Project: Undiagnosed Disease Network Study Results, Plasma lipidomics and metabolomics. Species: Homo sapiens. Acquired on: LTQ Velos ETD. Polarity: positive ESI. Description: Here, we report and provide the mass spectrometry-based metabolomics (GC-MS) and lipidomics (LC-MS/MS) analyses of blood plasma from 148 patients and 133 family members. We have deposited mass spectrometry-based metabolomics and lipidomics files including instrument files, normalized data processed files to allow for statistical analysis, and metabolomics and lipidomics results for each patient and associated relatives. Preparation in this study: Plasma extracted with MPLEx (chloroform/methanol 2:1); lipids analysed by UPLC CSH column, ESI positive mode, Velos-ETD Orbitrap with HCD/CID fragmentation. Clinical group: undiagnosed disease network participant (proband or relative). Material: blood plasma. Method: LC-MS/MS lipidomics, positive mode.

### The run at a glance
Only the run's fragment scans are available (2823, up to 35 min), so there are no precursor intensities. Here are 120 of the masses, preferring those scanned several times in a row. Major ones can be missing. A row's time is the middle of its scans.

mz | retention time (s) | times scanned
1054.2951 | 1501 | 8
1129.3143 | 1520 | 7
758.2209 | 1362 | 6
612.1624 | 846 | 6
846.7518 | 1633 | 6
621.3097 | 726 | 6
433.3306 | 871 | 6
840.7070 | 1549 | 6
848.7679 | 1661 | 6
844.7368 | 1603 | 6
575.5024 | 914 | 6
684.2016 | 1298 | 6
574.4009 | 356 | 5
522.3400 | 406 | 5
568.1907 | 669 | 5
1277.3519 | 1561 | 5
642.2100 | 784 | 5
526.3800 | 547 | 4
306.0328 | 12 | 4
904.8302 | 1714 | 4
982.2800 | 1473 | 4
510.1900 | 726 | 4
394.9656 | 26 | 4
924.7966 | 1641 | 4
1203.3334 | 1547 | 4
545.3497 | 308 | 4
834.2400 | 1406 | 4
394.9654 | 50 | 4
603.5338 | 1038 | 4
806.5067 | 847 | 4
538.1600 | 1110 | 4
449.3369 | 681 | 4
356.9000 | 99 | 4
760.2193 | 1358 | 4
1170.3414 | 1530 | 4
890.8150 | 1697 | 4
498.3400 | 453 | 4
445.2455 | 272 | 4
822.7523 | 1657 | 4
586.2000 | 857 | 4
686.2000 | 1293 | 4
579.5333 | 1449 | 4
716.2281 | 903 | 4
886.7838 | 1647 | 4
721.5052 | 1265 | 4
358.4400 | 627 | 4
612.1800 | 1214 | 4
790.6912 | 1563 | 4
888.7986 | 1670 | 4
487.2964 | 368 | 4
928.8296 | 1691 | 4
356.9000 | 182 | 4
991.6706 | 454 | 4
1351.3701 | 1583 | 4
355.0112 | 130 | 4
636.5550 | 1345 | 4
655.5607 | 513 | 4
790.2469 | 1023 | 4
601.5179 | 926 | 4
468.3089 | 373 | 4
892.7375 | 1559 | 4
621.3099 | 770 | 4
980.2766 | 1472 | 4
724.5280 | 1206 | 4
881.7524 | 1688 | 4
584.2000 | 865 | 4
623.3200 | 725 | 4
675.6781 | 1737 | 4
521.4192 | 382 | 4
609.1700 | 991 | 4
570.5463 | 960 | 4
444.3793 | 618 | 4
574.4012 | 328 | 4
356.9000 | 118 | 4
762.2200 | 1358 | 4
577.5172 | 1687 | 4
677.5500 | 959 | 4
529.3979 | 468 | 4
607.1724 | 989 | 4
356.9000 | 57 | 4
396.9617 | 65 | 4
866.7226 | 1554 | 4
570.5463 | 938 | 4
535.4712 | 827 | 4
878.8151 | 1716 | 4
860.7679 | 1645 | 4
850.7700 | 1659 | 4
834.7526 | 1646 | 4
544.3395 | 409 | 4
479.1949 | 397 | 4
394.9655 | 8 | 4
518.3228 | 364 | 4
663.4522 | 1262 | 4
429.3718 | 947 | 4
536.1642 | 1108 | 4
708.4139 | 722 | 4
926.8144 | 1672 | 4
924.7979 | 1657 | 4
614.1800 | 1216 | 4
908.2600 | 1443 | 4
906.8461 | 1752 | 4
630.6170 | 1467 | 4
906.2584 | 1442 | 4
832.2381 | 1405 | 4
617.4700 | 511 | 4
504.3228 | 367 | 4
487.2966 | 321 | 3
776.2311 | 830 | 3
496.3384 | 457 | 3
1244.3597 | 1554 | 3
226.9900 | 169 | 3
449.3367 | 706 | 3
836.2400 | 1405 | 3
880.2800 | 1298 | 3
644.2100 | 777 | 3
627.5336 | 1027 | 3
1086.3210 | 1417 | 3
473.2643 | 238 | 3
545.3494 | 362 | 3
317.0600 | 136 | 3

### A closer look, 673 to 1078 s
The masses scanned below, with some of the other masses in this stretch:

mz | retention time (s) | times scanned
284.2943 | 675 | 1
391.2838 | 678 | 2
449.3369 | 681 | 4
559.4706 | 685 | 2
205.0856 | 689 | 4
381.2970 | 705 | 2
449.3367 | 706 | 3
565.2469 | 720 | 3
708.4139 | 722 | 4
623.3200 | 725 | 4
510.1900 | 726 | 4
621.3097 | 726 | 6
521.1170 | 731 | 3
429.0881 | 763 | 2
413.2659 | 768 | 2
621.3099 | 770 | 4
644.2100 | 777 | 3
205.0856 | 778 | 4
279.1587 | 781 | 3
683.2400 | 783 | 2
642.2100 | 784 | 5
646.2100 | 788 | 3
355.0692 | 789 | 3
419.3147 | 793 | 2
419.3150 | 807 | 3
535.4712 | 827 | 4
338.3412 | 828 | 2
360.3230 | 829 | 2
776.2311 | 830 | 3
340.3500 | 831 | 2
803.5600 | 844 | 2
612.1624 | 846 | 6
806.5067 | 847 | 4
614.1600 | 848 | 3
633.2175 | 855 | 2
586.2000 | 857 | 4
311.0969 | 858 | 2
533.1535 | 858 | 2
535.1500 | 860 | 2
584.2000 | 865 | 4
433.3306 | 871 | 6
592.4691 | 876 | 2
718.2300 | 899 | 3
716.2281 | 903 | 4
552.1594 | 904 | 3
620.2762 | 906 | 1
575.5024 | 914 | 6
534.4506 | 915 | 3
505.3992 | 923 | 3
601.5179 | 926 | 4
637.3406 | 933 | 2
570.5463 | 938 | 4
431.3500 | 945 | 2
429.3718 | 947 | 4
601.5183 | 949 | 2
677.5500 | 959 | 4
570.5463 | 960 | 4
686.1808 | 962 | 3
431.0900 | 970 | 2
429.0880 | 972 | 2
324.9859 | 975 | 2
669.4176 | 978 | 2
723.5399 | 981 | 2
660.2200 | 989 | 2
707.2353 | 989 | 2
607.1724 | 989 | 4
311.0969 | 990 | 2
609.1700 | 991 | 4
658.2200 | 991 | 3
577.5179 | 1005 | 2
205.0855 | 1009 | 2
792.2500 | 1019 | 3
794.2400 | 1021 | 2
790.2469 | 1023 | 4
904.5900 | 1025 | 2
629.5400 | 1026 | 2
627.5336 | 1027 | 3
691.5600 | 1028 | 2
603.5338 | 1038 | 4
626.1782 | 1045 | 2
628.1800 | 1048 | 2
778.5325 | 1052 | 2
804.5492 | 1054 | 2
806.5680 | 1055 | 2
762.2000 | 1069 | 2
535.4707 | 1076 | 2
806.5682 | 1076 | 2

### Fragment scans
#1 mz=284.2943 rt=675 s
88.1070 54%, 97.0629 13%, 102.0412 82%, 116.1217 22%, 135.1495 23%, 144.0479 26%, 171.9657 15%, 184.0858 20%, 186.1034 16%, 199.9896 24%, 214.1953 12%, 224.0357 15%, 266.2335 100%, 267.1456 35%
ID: Best ion formula, uncertain: C18H38NO+. Some main peaks are unassigned, so the spectrum may be mixed.

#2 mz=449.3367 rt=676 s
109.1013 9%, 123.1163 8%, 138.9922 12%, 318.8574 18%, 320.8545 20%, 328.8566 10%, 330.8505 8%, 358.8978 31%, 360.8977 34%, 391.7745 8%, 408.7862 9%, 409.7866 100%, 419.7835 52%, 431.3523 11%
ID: Best ion formula, uncertain: C26H45N2O4+. This scan alone may not settle the call. Some main peaks are unassigned, so the spectrum may be mixed.

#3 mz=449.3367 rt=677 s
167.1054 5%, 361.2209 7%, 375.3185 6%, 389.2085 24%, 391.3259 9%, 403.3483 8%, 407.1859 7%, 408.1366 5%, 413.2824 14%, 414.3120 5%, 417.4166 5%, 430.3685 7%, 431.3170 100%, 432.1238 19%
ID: Best ion formula, uncertain: C26H45N2O4+. This scan alone may not settle the call. Some main peaks are unassigned, so the spectrum may be mixed.

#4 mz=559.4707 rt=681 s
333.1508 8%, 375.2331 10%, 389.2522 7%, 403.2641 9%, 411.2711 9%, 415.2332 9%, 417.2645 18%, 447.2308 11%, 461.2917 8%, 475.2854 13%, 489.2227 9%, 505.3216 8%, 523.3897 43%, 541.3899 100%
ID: Best ion formula, uncertain: C36H63O4+. This scan alone may not settle the call. Some main peaks are unassigned, so the spectrum may be mixed.

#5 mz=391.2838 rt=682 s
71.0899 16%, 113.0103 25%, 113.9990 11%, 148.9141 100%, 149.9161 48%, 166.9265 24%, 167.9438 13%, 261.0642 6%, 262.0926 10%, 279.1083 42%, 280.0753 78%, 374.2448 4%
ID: Best ion formula, uncertain: C24H39O4+. This scan alone may not settle the call. Some main peaks are unassigned, so the spectrum may be mixed.

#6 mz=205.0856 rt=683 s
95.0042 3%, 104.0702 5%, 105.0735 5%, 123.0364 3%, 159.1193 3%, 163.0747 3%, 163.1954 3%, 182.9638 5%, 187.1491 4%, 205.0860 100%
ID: Best ion formula, uncertain: C12H13O3+. This scan alone may not settle the call.

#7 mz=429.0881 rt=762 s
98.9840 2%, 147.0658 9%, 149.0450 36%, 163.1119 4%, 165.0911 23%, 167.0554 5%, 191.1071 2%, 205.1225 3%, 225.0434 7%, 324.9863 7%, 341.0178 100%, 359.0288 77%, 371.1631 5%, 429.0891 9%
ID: Likely siloxane background ion. Confidence 0.95.

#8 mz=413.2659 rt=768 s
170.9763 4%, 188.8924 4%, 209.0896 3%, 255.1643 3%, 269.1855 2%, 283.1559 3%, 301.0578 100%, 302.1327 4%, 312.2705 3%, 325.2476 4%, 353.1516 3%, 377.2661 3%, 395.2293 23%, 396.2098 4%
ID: Best ion formula, uncertain: C24H38NaO4+. Another ion of the same compound would help confirm this. Some main peaks are unassigned, so the spectrum may be mixed.

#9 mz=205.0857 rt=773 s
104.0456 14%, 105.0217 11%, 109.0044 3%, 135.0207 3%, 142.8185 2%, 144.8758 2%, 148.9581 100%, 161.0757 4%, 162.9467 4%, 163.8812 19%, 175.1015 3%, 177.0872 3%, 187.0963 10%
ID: Best ion formula, uncertain: C12H13O3+. This scan alone may not settle the call. Some main peaks are unassigned, so the spectrum may be mixed.

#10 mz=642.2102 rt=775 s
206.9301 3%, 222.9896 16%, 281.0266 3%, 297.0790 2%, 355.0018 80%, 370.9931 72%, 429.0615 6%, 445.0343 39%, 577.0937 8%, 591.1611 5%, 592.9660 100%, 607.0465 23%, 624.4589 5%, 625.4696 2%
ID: Likely siloxane background ion. This scan alone may not settle the call. Confidence 0.93.

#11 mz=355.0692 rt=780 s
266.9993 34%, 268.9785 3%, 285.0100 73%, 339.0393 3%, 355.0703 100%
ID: Likely siloxane background ion. Confidence 0.95.

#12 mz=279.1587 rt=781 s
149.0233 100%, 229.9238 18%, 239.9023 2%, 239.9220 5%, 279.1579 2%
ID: Likely formula C16H22O4 ([M+H]+, ion C16H23O4+). Confidence 0.92.
Assigned peaks:
- 149.0233 C8H5O3+
- 279.1579 precursor

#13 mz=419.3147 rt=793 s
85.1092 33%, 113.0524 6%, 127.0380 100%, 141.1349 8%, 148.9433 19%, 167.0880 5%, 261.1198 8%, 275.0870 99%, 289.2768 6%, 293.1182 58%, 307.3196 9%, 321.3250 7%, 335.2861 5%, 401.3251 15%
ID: Composition C26H43O4+; not identified further. This scan alone may not settle the call. Some main peaks are unassigned, so the spectrum may be mixed.

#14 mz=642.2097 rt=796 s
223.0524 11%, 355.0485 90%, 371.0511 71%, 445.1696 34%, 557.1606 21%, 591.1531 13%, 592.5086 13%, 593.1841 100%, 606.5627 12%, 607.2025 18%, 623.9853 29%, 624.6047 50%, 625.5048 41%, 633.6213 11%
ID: Likely siloxane background ion. This scan alone may not settle the call. Confidence 0.93.

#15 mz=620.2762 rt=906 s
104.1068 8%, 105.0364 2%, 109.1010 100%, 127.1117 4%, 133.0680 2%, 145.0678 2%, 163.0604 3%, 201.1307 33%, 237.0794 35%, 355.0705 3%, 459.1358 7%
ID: Small ions: 109.1010 C8H13+, 104.1068 C5H14NO+. Formula: undetermined. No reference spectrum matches.

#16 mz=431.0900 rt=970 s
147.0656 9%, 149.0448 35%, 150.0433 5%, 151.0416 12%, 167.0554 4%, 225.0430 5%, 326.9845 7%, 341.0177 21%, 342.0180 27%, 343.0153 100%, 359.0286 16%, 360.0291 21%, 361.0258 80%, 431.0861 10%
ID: Likely inorganic or metal-containing ion. This scan alone may not settle the call. Confidence 0.78.

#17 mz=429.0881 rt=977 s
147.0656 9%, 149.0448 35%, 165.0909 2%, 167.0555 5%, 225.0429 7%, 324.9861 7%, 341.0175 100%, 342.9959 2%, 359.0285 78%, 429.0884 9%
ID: Likely siloxane background ion. Confidence 0.95.

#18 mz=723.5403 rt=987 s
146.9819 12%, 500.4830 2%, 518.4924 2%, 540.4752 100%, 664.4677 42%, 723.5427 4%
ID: A weak lead: SM 34:2;O2, C39H77N2O6P, [M+Na]+. Confidence 0.55.
Assigned peaks:
- 146.9819 C2H5NaO4P+
- 664.4677 C36H68NNaO6P+ loss of C3H9N
- 723.5427 precursor

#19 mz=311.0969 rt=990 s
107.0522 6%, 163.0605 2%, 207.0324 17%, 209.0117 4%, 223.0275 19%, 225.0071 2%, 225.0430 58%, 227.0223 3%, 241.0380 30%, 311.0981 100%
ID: Likely siloxane background ion. Confidence 0.95.

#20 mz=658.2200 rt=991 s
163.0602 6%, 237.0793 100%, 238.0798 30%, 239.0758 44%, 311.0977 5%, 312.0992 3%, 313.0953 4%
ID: Tentative formulas, best first: C29H37N3NaO13+, score 0.38. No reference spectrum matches.

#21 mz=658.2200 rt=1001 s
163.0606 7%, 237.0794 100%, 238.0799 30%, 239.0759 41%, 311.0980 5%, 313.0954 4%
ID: Tentative formulas, best first: C29H37N3NaO13+, score 0.40. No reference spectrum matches.

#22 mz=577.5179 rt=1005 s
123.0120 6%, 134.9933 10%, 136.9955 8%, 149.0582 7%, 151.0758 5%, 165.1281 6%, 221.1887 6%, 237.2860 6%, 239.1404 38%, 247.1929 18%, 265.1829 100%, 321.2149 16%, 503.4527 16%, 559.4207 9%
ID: Composition C37H69O4+; not identified further. This scan alone may not settle the call. Some main peaks are unassigned, so the spectrum may be mixed.

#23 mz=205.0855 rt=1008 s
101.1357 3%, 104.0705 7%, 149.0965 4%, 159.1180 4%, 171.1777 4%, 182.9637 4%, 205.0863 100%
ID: Best ion formula, uncertain: C12H13O3+. This scan alone may not settle the call.

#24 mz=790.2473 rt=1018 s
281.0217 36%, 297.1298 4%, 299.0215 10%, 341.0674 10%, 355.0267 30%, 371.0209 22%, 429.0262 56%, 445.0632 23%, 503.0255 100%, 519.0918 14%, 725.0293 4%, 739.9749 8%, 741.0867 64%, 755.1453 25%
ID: Likely siloxane background ion. This scan alone may not settle the call. Confidence 0.93.

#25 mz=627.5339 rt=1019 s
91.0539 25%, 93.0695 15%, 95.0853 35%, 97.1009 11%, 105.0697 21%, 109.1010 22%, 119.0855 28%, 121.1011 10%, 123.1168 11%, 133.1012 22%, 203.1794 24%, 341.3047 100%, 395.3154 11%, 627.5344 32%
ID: Best ion formula, uncertain: C41H71O4+.
Assigned peaks:
- 91.0539 C7H7+
- 93.0695 C7H9+
- 95.0853 C7H11+
- 97.1009 C7H13+
- 105.0697 C8H9+
- 109.1010 C8H13+
- 119.0855 C9H11+
- 121.1011 C9H13+
- 123.1168 C9H15+
- 133.1012 C10H13+
- 203.1794 C15H23+
- 341.3047 C21H41O3+
- 395.3154 C24H43O4+
- 627.5344 precursor

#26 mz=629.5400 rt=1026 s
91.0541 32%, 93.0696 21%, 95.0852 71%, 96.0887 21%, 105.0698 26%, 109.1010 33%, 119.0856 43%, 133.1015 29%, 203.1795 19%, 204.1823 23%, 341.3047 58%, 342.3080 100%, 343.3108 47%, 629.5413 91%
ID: Best ion formula, uncertain: C41H71O4+. The selected precursor is its M+2 isotope peak. Confidence 0.88.

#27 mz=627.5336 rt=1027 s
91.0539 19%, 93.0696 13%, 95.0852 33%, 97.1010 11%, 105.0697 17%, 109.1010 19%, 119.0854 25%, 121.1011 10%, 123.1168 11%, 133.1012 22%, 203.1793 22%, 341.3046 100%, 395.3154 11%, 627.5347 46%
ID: Best ion formula, uncertain: C41H71O4+.
Assigned peaks:
- 91.0539 C7H7+
- 93.0696 C7H9+
- 95.0852 C7H11+
- 97.1010 C7H13+
- 105.0697 C8H9+
- 109.1010 C8H13+
- 119.0854 C9H11+
- 121.1011 C9H13+
- 123.1168 C9H15+
- 133.1012 C10H13+
- 203.1793 C15H23+
- 341.3046 C21H41O3+
- 395.3154 C24H43O4+
- 627.5347 precursor

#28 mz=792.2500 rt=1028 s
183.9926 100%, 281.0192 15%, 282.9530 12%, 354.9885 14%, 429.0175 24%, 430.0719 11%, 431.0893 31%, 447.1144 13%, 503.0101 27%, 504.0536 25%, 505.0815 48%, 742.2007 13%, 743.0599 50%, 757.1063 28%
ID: Likely siloxane background ion. This scan alone may not settle the call. Confidence 0.93.

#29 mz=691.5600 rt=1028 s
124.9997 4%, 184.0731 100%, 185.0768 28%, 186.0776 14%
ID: Likely inorganic or metal-containing ion. This scan alone may not settle the call. Confidence 0.62.

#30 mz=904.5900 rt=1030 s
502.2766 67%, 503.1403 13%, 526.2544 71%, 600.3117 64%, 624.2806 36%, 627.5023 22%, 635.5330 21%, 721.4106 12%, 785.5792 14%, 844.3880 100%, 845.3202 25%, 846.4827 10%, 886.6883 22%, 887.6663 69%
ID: Best ion formula, uncertain: C47H87NO13P+. This scan alone may not settle the call.

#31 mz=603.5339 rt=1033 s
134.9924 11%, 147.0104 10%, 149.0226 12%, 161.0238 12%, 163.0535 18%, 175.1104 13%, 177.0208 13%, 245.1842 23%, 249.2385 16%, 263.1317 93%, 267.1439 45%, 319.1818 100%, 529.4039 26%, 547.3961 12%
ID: Composition C39H71O4+; not identified further. This scan alone may not settle the call. Some main peaks are unassigned, so the spectrum may be mixed.

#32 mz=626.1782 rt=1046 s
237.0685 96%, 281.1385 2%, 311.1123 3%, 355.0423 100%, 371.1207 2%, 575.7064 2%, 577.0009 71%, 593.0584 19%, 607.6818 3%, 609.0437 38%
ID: Likely siloxane background ion. This scan alone may not settle the call. Confidence 0.93.

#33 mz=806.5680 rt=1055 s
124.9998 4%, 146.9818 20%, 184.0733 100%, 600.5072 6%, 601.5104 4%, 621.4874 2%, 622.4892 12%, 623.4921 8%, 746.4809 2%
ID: Likely formula C46H80NO8P ([M+H]+, ion C46H81NO8P+). Confidence 0.92. Likely class: Glycerophospholipids.
Assigned peaks:
- 184.0733 C5H15NO4P+

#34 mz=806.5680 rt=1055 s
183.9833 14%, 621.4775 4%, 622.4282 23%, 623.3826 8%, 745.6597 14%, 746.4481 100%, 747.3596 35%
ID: Composition C46H81NO8P+; not identified further. This scan alone may not settle the call. Some main peaks are unassigned, so the spectrum may be mixed.

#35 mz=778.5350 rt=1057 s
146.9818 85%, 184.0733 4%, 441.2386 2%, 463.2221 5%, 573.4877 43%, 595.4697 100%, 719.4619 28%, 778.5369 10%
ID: Best ion formula, uncertain: C42H78NNaO8P+. Confidence 0.51. Likely class: Glycerophospholipids.
Assigned peaks:
- 146.9818 C2H5NaO4P+
- 463.2221 C23H37NaO6P+
- 719.4619 C39H69NaO8P+ loss of C3H9N
- 778.5369 precursor

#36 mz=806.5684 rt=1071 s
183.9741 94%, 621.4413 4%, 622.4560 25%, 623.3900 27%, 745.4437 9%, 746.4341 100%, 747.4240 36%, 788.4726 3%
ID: Best ion formula, uncertain: C46H81NO8P+. This scan alone may not settle the call. Some main peaks are unassigned, so the spectrum may be mixed.

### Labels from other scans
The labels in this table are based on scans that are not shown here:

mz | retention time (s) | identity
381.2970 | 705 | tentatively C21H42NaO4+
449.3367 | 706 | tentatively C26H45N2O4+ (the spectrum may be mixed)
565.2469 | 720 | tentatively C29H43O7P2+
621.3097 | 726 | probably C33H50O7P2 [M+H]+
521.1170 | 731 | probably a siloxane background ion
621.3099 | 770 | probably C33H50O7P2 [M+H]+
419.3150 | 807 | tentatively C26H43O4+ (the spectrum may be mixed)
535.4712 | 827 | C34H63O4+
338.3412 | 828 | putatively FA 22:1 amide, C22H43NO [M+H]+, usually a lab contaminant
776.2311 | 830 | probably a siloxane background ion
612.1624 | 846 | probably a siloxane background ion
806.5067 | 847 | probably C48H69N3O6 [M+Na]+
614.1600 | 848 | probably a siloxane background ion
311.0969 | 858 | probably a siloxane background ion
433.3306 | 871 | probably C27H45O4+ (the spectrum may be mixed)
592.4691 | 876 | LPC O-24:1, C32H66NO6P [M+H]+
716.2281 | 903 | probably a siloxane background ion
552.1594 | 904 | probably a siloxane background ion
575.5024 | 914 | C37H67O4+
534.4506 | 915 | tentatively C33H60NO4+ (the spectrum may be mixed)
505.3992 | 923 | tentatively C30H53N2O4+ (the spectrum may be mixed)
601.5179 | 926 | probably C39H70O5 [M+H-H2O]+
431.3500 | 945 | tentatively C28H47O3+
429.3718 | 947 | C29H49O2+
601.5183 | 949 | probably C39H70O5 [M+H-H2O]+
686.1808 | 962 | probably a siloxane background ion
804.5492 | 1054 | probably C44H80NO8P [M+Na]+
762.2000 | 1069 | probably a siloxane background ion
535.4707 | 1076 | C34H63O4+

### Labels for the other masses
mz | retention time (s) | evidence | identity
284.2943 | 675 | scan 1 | tentatively C18H38NO+ (the spectrum may be mixed)
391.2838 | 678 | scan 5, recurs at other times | tentatively C24H39O4+ (the spectrum may be mixed) (perhaps background, or a peak's tail)
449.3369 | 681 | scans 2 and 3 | tentatively C26H45N2O4+ (the spectrum may be mixed)
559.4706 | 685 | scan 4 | tentatively C36H63O4+ (the spectrum may be mixed)
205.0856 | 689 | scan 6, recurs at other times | tentatively C12H13O3+ (perhaps background, or a peak's tail)
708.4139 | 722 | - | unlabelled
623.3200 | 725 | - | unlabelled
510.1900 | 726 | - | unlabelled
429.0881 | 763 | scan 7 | probably a siloxane background ion
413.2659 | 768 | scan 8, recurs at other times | tentatively C24H38NaO4+ (the spectrum may be mixed) (perhaps background, or a peak's tail)
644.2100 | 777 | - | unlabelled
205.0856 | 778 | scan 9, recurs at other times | tentatively C12H13O3+ (the spectrum may be mixed) (perhaps background, or a peak's tail)
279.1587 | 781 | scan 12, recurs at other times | probably C16H22O4 [M+H]+ (perhaps background, or a peak's tail)
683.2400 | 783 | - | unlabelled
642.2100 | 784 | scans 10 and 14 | probably a siloxane background ion
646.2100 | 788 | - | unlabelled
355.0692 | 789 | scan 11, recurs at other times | probably a siloxane background ion (perhaps background, or a peak's tail)
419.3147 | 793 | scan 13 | probably C26H43O4+ (the spectrum may be mixed)
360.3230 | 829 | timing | probably [M+Na]+ of the molecule that gives 338.3412 (putatively FA 22:1 amide), usually a lab contaminant
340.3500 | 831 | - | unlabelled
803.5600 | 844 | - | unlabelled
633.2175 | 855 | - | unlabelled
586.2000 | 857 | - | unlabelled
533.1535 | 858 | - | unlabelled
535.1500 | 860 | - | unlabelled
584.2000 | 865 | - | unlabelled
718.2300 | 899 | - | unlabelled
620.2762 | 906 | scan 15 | unlabelled
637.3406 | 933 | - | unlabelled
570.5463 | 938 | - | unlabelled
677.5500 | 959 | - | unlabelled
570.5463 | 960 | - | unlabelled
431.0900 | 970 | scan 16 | probably an inorganic or metal-containing ion
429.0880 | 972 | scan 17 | probably a siloxane background ion
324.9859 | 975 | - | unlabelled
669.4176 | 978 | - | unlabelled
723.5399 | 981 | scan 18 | tentatively SM 34:2;O2, C39H77N2O6P [M+Na]+
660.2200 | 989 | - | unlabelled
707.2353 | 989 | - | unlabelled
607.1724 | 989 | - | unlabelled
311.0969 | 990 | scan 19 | probably a siloxane background ion
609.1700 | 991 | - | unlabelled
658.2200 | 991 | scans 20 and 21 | unlabelled
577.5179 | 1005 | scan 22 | probably C37H69O4+ (the spectrum may be mixed)
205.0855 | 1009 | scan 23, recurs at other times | tentatively C12H13O3+ (perhaps background, or a peak's tail)
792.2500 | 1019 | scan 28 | probably a siloxane background ion
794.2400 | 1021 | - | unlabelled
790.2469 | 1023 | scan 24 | probably a siloxane background ion
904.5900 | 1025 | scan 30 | tentatively C47H87NO13P+
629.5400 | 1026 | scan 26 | perhaps an isotope peak of C41H71O4+
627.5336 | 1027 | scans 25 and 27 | tentatively C41H71O4+
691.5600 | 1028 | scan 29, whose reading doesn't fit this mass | unlabelled
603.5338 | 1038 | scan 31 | probably C39H71O4+ (the spectrum may be mixed)
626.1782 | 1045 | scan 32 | probably a siloxane background ion
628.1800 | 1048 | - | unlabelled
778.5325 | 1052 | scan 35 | tentatively C42H78NNaO8P+
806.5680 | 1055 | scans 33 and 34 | probably C46H80NO8P [M+H]+
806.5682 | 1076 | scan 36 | tentatively C46H81NO8P+ (the spectrum may be mixed)

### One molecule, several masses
- At 828 s, 2 masses probably come from one molecule, putatively FA 22:1 amide (C22H43NO), usually a lab contaminant: 338.3412 [M+H]+ and 360.3230 [M+Na]+.